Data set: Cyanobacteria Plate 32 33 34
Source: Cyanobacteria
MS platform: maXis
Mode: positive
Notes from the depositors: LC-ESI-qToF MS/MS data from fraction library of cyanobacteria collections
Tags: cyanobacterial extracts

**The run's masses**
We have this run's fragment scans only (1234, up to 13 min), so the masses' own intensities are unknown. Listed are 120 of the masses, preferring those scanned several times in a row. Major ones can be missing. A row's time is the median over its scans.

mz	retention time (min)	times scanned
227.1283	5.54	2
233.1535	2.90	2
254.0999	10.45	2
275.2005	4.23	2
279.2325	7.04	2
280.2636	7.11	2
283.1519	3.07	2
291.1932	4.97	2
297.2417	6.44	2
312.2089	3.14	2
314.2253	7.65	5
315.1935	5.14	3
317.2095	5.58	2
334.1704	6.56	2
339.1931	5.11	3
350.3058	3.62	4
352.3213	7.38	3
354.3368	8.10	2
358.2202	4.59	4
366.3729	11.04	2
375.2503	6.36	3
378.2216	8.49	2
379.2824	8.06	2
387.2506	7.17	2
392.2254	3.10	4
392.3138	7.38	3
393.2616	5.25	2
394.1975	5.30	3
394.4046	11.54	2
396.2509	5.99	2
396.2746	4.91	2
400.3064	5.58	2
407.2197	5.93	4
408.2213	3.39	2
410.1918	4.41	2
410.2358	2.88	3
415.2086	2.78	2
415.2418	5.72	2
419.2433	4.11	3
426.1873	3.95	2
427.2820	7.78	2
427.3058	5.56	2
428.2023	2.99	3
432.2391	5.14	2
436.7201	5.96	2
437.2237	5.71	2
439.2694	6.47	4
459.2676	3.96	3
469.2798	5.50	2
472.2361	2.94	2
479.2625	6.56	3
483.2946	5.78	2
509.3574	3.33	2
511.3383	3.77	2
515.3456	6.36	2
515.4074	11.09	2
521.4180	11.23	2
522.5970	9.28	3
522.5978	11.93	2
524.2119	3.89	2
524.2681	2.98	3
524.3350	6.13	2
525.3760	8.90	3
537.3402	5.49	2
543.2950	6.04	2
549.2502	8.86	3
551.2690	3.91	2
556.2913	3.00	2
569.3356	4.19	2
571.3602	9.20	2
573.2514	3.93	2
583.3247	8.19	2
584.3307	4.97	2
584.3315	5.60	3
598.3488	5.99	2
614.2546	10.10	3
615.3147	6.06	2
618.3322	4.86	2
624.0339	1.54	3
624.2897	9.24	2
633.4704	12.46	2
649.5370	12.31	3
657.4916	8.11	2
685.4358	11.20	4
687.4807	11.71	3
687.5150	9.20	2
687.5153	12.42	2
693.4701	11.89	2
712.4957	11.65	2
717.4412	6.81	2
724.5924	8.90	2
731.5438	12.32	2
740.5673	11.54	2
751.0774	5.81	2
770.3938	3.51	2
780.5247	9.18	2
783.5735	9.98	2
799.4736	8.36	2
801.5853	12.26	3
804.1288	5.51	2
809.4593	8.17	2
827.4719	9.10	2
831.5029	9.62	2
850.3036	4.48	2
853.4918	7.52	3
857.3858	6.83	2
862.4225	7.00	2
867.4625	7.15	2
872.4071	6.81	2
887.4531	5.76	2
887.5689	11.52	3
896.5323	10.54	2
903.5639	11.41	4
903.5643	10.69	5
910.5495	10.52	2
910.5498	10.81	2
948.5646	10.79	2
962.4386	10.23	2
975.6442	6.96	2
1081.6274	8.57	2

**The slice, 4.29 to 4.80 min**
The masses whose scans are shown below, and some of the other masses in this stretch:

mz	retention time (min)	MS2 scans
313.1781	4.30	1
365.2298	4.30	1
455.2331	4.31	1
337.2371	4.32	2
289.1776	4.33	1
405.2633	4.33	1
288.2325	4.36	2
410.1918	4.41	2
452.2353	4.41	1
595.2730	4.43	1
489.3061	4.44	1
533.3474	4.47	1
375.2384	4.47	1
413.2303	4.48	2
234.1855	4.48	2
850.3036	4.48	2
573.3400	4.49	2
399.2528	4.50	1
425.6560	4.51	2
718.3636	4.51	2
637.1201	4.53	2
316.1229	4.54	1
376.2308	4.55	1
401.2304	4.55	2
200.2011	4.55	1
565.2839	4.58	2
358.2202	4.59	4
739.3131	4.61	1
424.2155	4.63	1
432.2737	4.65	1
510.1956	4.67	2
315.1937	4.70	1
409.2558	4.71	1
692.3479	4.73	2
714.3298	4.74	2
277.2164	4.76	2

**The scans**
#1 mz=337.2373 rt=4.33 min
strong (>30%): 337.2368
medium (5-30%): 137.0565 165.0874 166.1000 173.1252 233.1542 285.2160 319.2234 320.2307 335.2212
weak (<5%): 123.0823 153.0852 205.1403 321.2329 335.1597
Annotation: Tentative composition C20H33O4+.

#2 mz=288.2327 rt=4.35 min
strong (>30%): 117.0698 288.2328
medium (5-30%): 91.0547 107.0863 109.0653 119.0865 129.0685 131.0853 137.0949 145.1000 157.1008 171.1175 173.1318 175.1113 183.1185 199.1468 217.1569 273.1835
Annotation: Ion formula C19H30NO+; adduct and structure open. Confidence 1.00.
Peak assignments:
  288.2328: C19H30NO+ (precursor)
  199.1468: C15H19+ (C4H11NO lost)
  175.1113: C12H15O+ (C7H15N lost)
  173.1318: C13H17+ (C6H13NO lost)
  171.1175: C13H15+ (C6H15NO lost)
  157.1008: C12H13+ (C7H17NO lost)
  145.1000: C11H13+ (C8H17NO lost)
  137.0949: C9H13O+ (C10H17N lost)
  131.0853: C10H11+ (C9H19NO lost)
  119.0865: C9H11+ (C10H19NO lost)
  117.0698: C9H9+ (C10H21NO lost)
  109.0653: C7H9O+ (C12H21N lost)
  107.0863: C8H11+ (C11H19NO lost)
  91.0547: C7H7+ (C12H23NO lost)

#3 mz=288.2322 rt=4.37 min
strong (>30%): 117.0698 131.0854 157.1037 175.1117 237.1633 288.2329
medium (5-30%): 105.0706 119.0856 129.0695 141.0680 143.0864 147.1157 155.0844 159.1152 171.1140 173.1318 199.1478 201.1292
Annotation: Ion formula C19H30NO+; adduct and structure open. Confidence 0.98.
Peak assignments:
  288.2329: C19H30NO+ (precursor)
  199.1478: C15H19+ (C4H11NO lost)
  175.1117: C12H15O+ (C7H15N lost)
  173.1318: C13H17+ (C6H13NO lost)
  155.0844: C12H11+
  147.1157: C11H15+ (C8H15NO lost)
  143.0864: C11H11+ (C8H19NO lost)
  131.0854: C10H11+ (C9H19NO lost)
  129.0695: C10H9+ (C9H21NO lost)
  119.0856: C9H11+ (C10H19NO lost)
  117.0698: C9H9+ (C10H21NO lost)
  105.0706: C8H9+ (C11H21NO lost)

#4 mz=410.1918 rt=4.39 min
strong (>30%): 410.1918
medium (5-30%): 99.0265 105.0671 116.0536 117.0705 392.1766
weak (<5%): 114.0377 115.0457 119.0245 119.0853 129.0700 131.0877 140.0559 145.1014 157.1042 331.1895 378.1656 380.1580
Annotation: Neutral losses: CH4O to 378.1656. Low-mass fragments fit 145.1014 C11H13+, 129.0700 C10H9+, 119.0853 C9H11+, 117.0705 C9H9+.

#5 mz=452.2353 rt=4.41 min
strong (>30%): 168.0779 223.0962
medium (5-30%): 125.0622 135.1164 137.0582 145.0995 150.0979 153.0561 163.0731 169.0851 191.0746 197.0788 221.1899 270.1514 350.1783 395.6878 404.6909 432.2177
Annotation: Low-mass fragments fit 135.1164 C10H15+.

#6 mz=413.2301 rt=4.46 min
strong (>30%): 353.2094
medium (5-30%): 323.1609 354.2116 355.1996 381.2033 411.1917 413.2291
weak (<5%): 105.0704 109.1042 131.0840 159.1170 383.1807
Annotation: Likely formula C23H34O5 ([M+Na]+, ion C23H34NaO5+). Confidence 0.91.
Candidates for C23H34O5 [M+Na]+, with the chance of each:
  COC12CC3C(CC(OC(C)=O)C4C(C)(C)CCCC34C)C(C)C1=CC(=O)O2 (0.18)
  COCC1C(=O)OC2C=C(C)CC(OC(C)=O)C=C(C)CCC=C(C)CCC21 (0.11)
  other (0.71)
Peak assignments:
  413.2291: C23H34NaO5+ (precursor)
  383.1807: C21H28NaO5+ (C2H6 lost)
  381.2033: C22H30NaO4+ (CH4O lost)
  353.2094: C21H30NaO3+ (C2H4O2 lost)
  323.1609: C19H24NaO3+ (C4H10O2 lost)
  159.1170: C12H15+
  105.0704: C8H9+

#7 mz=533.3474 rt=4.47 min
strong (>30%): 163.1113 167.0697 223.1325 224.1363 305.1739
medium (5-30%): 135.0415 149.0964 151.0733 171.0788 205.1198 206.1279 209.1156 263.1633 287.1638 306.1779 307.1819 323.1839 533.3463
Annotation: Low-mass fragments fit 149.0964 C10H13O+.

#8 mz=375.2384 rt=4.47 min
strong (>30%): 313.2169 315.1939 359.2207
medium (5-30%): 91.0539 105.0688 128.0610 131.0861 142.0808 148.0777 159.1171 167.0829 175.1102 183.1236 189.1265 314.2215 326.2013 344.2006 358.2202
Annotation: Low-mass fragments fit 159.1171 C12H15+, 131.0861 C10H11+, 91.0539 C7H7+. Commonly read as 91.0539 (benzyl or tropylium), though other structures fit.

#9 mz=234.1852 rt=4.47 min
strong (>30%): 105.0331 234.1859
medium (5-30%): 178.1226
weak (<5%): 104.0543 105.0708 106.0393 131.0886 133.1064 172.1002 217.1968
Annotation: Likely formula C15H23NO ([M+H]+, ion C15H24NO+). Confidence 0.97.
Candidates for C15H23NO [M+H]+, with the chance of each:
  N,N-dibutylbenzamide, CCCCN(CCCC)C(=O)c1ccccc1 (0.51)
  other (0.49)
Peak assignments:
  234.1859: C15H24NO+ (precursor)
  178.1226: C11H16NO+ (C4H8 lost)
  105.0708: C8H9+ (C7H15NO lost)
  105.0331: C7H5O+ (C8H19N lost)

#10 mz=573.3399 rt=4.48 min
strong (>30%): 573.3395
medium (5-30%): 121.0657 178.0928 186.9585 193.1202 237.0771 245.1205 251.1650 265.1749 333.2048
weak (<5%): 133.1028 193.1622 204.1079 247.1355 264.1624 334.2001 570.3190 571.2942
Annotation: Low-mass fragments fit 121.0657 C8H9O+.

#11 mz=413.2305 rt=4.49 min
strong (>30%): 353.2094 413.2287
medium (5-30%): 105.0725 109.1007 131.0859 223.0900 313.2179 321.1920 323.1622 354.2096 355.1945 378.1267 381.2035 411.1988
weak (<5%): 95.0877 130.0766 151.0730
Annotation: Likely formula C23H34O5 ([M+Na]+, ion C23H34NaO5+). Confidence 0.92.
Candidates for C23H34O5 [M+Na]+, with the chance of each:
  COC12CC3C(CC(OC(C)=O)C4C(C)(C)CCCC34C)C(C)C1=CC(=O)O2 (0.18)
  COCC1C(=O)OC2C=C(C)CC(OC(C)=O)C=C(C)CCC=C(C)CCC21 (0.11)
  other (0.71)
Peak assignments:
  413.2287: C23H34NaO5+ (precursor)
  381.2035: C22H30NaO4+ (CH4O lost)
  353.2094: C21H30NaO3+ (C2H4O2 lost)
  313.2179: C21H29O2+ (C2H5NaO3 lost)
  151.0730: C7H12NaO2+
  131.0859: C10H11+
  109.1007: C8H13+

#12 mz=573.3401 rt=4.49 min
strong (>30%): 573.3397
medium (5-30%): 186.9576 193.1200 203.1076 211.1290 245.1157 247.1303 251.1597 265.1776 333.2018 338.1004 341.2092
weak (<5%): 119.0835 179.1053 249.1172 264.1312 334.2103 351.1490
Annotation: Tentative composition C31H50NaO8+. Confidence 0.53.
Peak assignments:
  573.3397: C31H50NaO8+ (precursor)
  333.2018: C18H30NaO4+
  265.1776: C14H26NaO3+
  247.1303: C13H20NaO3+
  211.1290: C10H20NaO3+
  203.1076: C13H15O2+
  193.1200: C10H18NaO2+

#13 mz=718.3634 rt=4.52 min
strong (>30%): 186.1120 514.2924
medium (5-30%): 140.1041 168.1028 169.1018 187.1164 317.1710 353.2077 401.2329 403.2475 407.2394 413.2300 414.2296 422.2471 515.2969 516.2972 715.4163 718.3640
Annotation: Low-mass fragments fit 169.1018 C13H13+, 168.1028 C9H14NO2+.

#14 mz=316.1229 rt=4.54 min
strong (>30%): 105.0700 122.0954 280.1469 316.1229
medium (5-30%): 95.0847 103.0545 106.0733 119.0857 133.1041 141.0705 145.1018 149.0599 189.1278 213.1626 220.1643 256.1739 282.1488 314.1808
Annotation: Likely formula C16H23Cl2NO ([M+H]+, ion C16H24Cl2NO+). Confidence 0.91.
Candidates for C16H23Cl2NO [M+H]+, with the chance of each:
  O=C(CCCCCCC(Cl)Cl)NCCc1ccccc1 (in silico) (0.14)
  other (0.86)
Peak assignments:
  316.1229: C16H24Cl2NO+ (precursor)
  280.1469: C16H23ClNO+ (HCl lost)
  213.1626: C16H21+
  189.1278: C13H17O+ (C3H7Cl2N lost)
  145.1018: C11H13+ (C5H11Cl2NO lost)
  141.0705: C11H9+
  122.0954: C8H12N+ (C8H12Cl2O lost)
  119.0857: C9H11+ (C7H13Cl2NO lost)
  105.0700: C8H9+
  103.0545: C8H7+
  95.0847: C7H11+

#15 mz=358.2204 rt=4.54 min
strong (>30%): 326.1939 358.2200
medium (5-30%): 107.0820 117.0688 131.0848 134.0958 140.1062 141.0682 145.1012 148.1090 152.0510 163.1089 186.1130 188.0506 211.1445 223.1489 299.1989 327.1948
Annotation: Neutral losses: CH4O to 326.1939. Low-mass fragments fit 145.1012 C11H13+, 134.0958 C9H12N+, 131.0848 C10H11+.

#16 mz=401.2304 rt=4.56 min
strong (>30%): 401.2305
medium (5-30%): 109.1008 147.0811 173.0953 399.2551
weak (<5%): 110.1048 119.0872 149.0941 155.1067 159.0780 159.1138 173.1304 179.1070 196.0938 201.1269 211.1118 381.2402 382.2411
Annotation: Tentative composition C22H34NaO5+. A better scan would help confirm this. Confidence 0.82.
Candidates for C22H34O5 [M+Na]+, with the chance of each:
  vitexilactone, CC(=O)OC1CC(C)C(O)(CCC2=CC(=O)OC2)C2(C)CCCC(C)(C)C12 (0.32)
  CC(=O)OC1CC(C)C(O)(CCC2C=COC2=O)C2(C)CCCC(C)(C)C12 (0.04)
  CC(=O)OC1CC(C)C(O)(CCC2=CCOC2=O)C2(C)CCCC(C)(C)C12 (0.04)
  other (0.60)
Peak assignments:
  401.2305: C22H34NaO5+ (precursor)
  211.1118: C15H15O+
  201.1269: C14H17O+
  179.1070: C11H15O2+
  173.0953: C12H13O+
  159.0780: C9H12NaO+
  155.1067: C9H15O2+
  149.0941: C8H14NaO+
  147.0811: C10H11O+
  109.1008: C8H13+

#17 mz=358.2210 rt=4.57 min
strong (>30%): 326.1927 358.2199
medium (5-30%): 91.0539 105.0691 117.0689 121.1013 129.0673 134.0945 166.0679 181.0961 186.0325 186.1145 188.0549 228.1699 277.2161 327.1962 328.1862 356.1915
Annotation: Neutral losses: CH4O to 326.1927. Low-mass fragments fit 121.1013 C9H13+, 105.0691 C8H9+, 91.0539 C7H7+.

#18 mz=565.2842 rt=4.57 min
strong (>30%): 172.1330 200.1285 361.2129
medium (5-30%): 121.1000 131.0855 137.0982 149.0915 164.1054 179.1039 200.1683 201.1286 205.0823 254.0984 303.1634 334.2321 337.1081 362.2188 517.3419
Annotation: Low-mass fragments fit 149.0915 C5H13N2O3+, 131.0855 C10H11+.

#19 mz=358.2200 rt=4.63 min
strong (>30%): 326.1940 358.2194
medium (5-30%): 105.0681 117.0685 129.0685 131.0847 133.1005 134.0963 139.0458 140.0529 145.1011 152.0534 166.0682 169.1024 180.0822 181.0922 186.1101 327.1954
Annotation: Neutral losses: CH4O to 326.1940. Low-mass fragments fit 145.1011 C11H13+, 134.0963 C9H12N+, 133.1005 C10H13+, 131.0847 C10H11+.

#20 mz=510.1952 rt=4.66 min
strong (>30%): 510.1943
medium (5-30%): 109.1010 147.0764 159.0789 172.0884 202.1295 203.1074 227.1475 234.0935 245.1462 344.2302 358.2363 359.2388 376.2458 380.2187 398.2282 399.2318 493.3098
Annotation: Low-mass fragments fit 109.1010 C8H13+.

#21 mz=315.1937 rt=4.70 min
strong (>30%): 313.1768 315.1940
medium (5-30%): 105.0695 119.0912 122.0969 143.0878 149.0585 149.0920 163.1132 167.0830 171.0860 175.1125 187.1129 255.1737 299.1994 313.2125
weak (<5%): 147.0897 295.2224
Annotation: Ion formula C20H27O3+; adduct and structure open. A better scan would help confirm this.

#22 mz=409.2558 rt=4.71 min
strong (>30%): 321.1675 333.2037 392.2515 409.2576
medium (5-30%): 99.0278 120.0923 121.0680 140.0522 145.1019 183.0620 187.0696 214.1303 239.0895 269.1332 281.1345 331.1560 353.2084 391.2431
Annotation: Neutral losses: H2O to 391.2431. Low-mass fragments fit 145.1019 C11H13+.

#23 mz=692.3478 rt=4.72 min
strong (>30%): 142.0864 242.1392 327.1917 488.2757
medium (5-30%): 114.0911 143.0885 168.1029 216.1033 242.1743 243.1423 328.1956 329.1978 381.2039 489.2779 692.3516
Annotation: Likely formula C37H49N5O6S ([M+H]+, ion C37H50N5O6S+). Another ion of the same compound would help confirm this. Confidence 0.72.
Peak assignments:
  692.3516: C37H50N5O6S+ (precursor)
  327.1917: C16H27N2O5+
  242.1743: C13H24NO3+
  168.1029: C9H14NO2+
  142.0864: C7H12NO2+
  114.0911: C6H12NO+

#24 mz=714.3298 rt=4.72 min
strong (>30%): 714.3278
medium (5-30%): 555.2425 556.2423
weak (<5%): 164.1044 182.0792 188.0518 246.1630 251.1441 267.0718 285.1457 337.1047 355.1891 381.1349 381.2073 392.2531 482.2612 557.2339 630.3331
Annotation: Appears at about the same time as scan 23, and the two masses fit one molecule, C37H49N5O6S, as [M+H]+ there and [M+Na]+ here. So this ion is probably C37H49N5NaO6S+.
Peak assignments:
  714.3278: C37H49N5NaO6S+ (precursor)
  246.1630: C11H24N3OS+
  182.0792: C7H13NNaO3+
  164.1044: C8H15NNaO+

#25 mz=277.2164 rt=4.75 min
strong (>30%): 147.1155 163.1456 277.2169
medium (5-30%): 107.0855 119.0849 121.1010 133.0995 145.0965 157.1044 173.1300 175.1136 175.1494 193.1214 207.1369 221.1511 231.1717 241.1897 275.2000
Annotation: Ion formula C18H29O2+; adduct and structure open. A better scan would help confirm this.

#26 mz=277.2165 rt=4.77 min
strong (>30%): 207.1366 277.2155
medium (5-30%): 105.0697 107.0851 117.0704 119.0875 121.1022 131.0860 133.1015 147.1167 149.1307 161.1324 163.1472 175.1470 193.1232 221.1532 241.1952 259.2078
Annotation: Ion formula C18H29O2+; adduct and structure open. Confidence 1.00.
Peak assignments:
  277.2155: C18H29O2+ (precursor)
  241.1952: C18H25+ (2 H2O lost)
  221.1532: C14H21O2+ (C4H8 lost)
  207.1366: C13H19O2+ (C5H10 lost)
  193.1232: C12H17O2+ (C6H12 lost)
  175.1470: C13H19+ (C5H10O2 lost)
  163.1472: C12H19+ (C6H10O2 lost)
  161.1324: C12H17+ (C6H12O2 lost)
  147.1167: C11H15+ (C7H14O2 lost)
  133.1015: C10H13+ (C8H16O2 lost)
  131.0860: C10H11+ (C8H18O2 lost)
  121.1022: C9H13+ (C9H16O2 lost)
  117.0704: C9H9+ (C9H20O2 lost)
  107.0851: C8H11+ (C10H18O2 lost)
  105.0697: C8H9+ (C10H20O2 lost)

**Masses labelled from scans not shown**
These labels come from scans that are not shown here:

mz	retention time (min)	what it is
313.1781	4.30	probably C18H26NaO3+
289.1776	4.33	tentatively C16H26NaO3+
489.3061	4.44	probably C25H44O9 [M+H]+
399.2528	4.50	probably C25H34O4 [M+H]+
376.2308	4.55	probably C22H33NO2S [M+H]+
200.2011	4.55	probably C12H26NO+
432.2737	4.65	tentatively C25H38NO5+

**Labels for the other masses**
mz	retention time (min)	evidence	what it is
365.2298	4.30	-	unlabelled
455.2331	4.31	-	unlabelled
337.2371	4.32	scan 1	tentatively C20H33O4+
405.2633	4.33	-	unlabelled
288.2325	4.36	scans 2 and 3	C19H30NO+
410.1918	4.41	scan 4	unlabelled
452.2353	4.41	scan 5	unlabelled
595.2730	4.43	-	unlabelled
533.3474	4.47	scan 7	unlabelled
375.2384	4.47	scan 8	unlabelled
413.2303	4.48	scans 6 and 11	probably C23H34O5 [M+Na]+
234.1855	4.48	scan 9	probably C15H23NO [M+H]+
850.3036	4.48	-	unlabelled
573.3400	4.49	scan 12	tentatively C31H50NaO8+
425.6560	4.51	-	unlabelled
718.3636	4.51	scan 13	unlabelled
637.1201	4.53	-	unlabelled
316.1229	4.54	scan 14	probably C16H23Cl2NO [M+H]+
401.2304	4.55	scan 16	tentatively C22H34NaO5+
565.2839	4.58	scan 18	unlabelled
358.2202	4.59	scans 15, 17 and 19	unlabelled
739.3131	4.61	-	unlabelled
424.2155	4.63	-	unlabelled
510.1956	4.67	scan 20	unlabelled
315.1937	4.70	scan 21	probably C20H27O3+
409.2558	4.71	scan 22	unlabelled
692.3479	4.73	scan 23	probably C37H49N5O6S [M+H]+
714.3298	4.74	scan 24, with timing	probably [M+Na]+ of the molecule that gives 692.3479 (C37H49N5O6S)
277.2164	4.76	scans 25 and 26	probably C18H29O2+

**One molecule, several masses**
- At 4.73 min, 2 masses probably come from one molecule, C37H49N5O6S: 692.3479 [M+H]+ and 714.3298 [M+Na]+.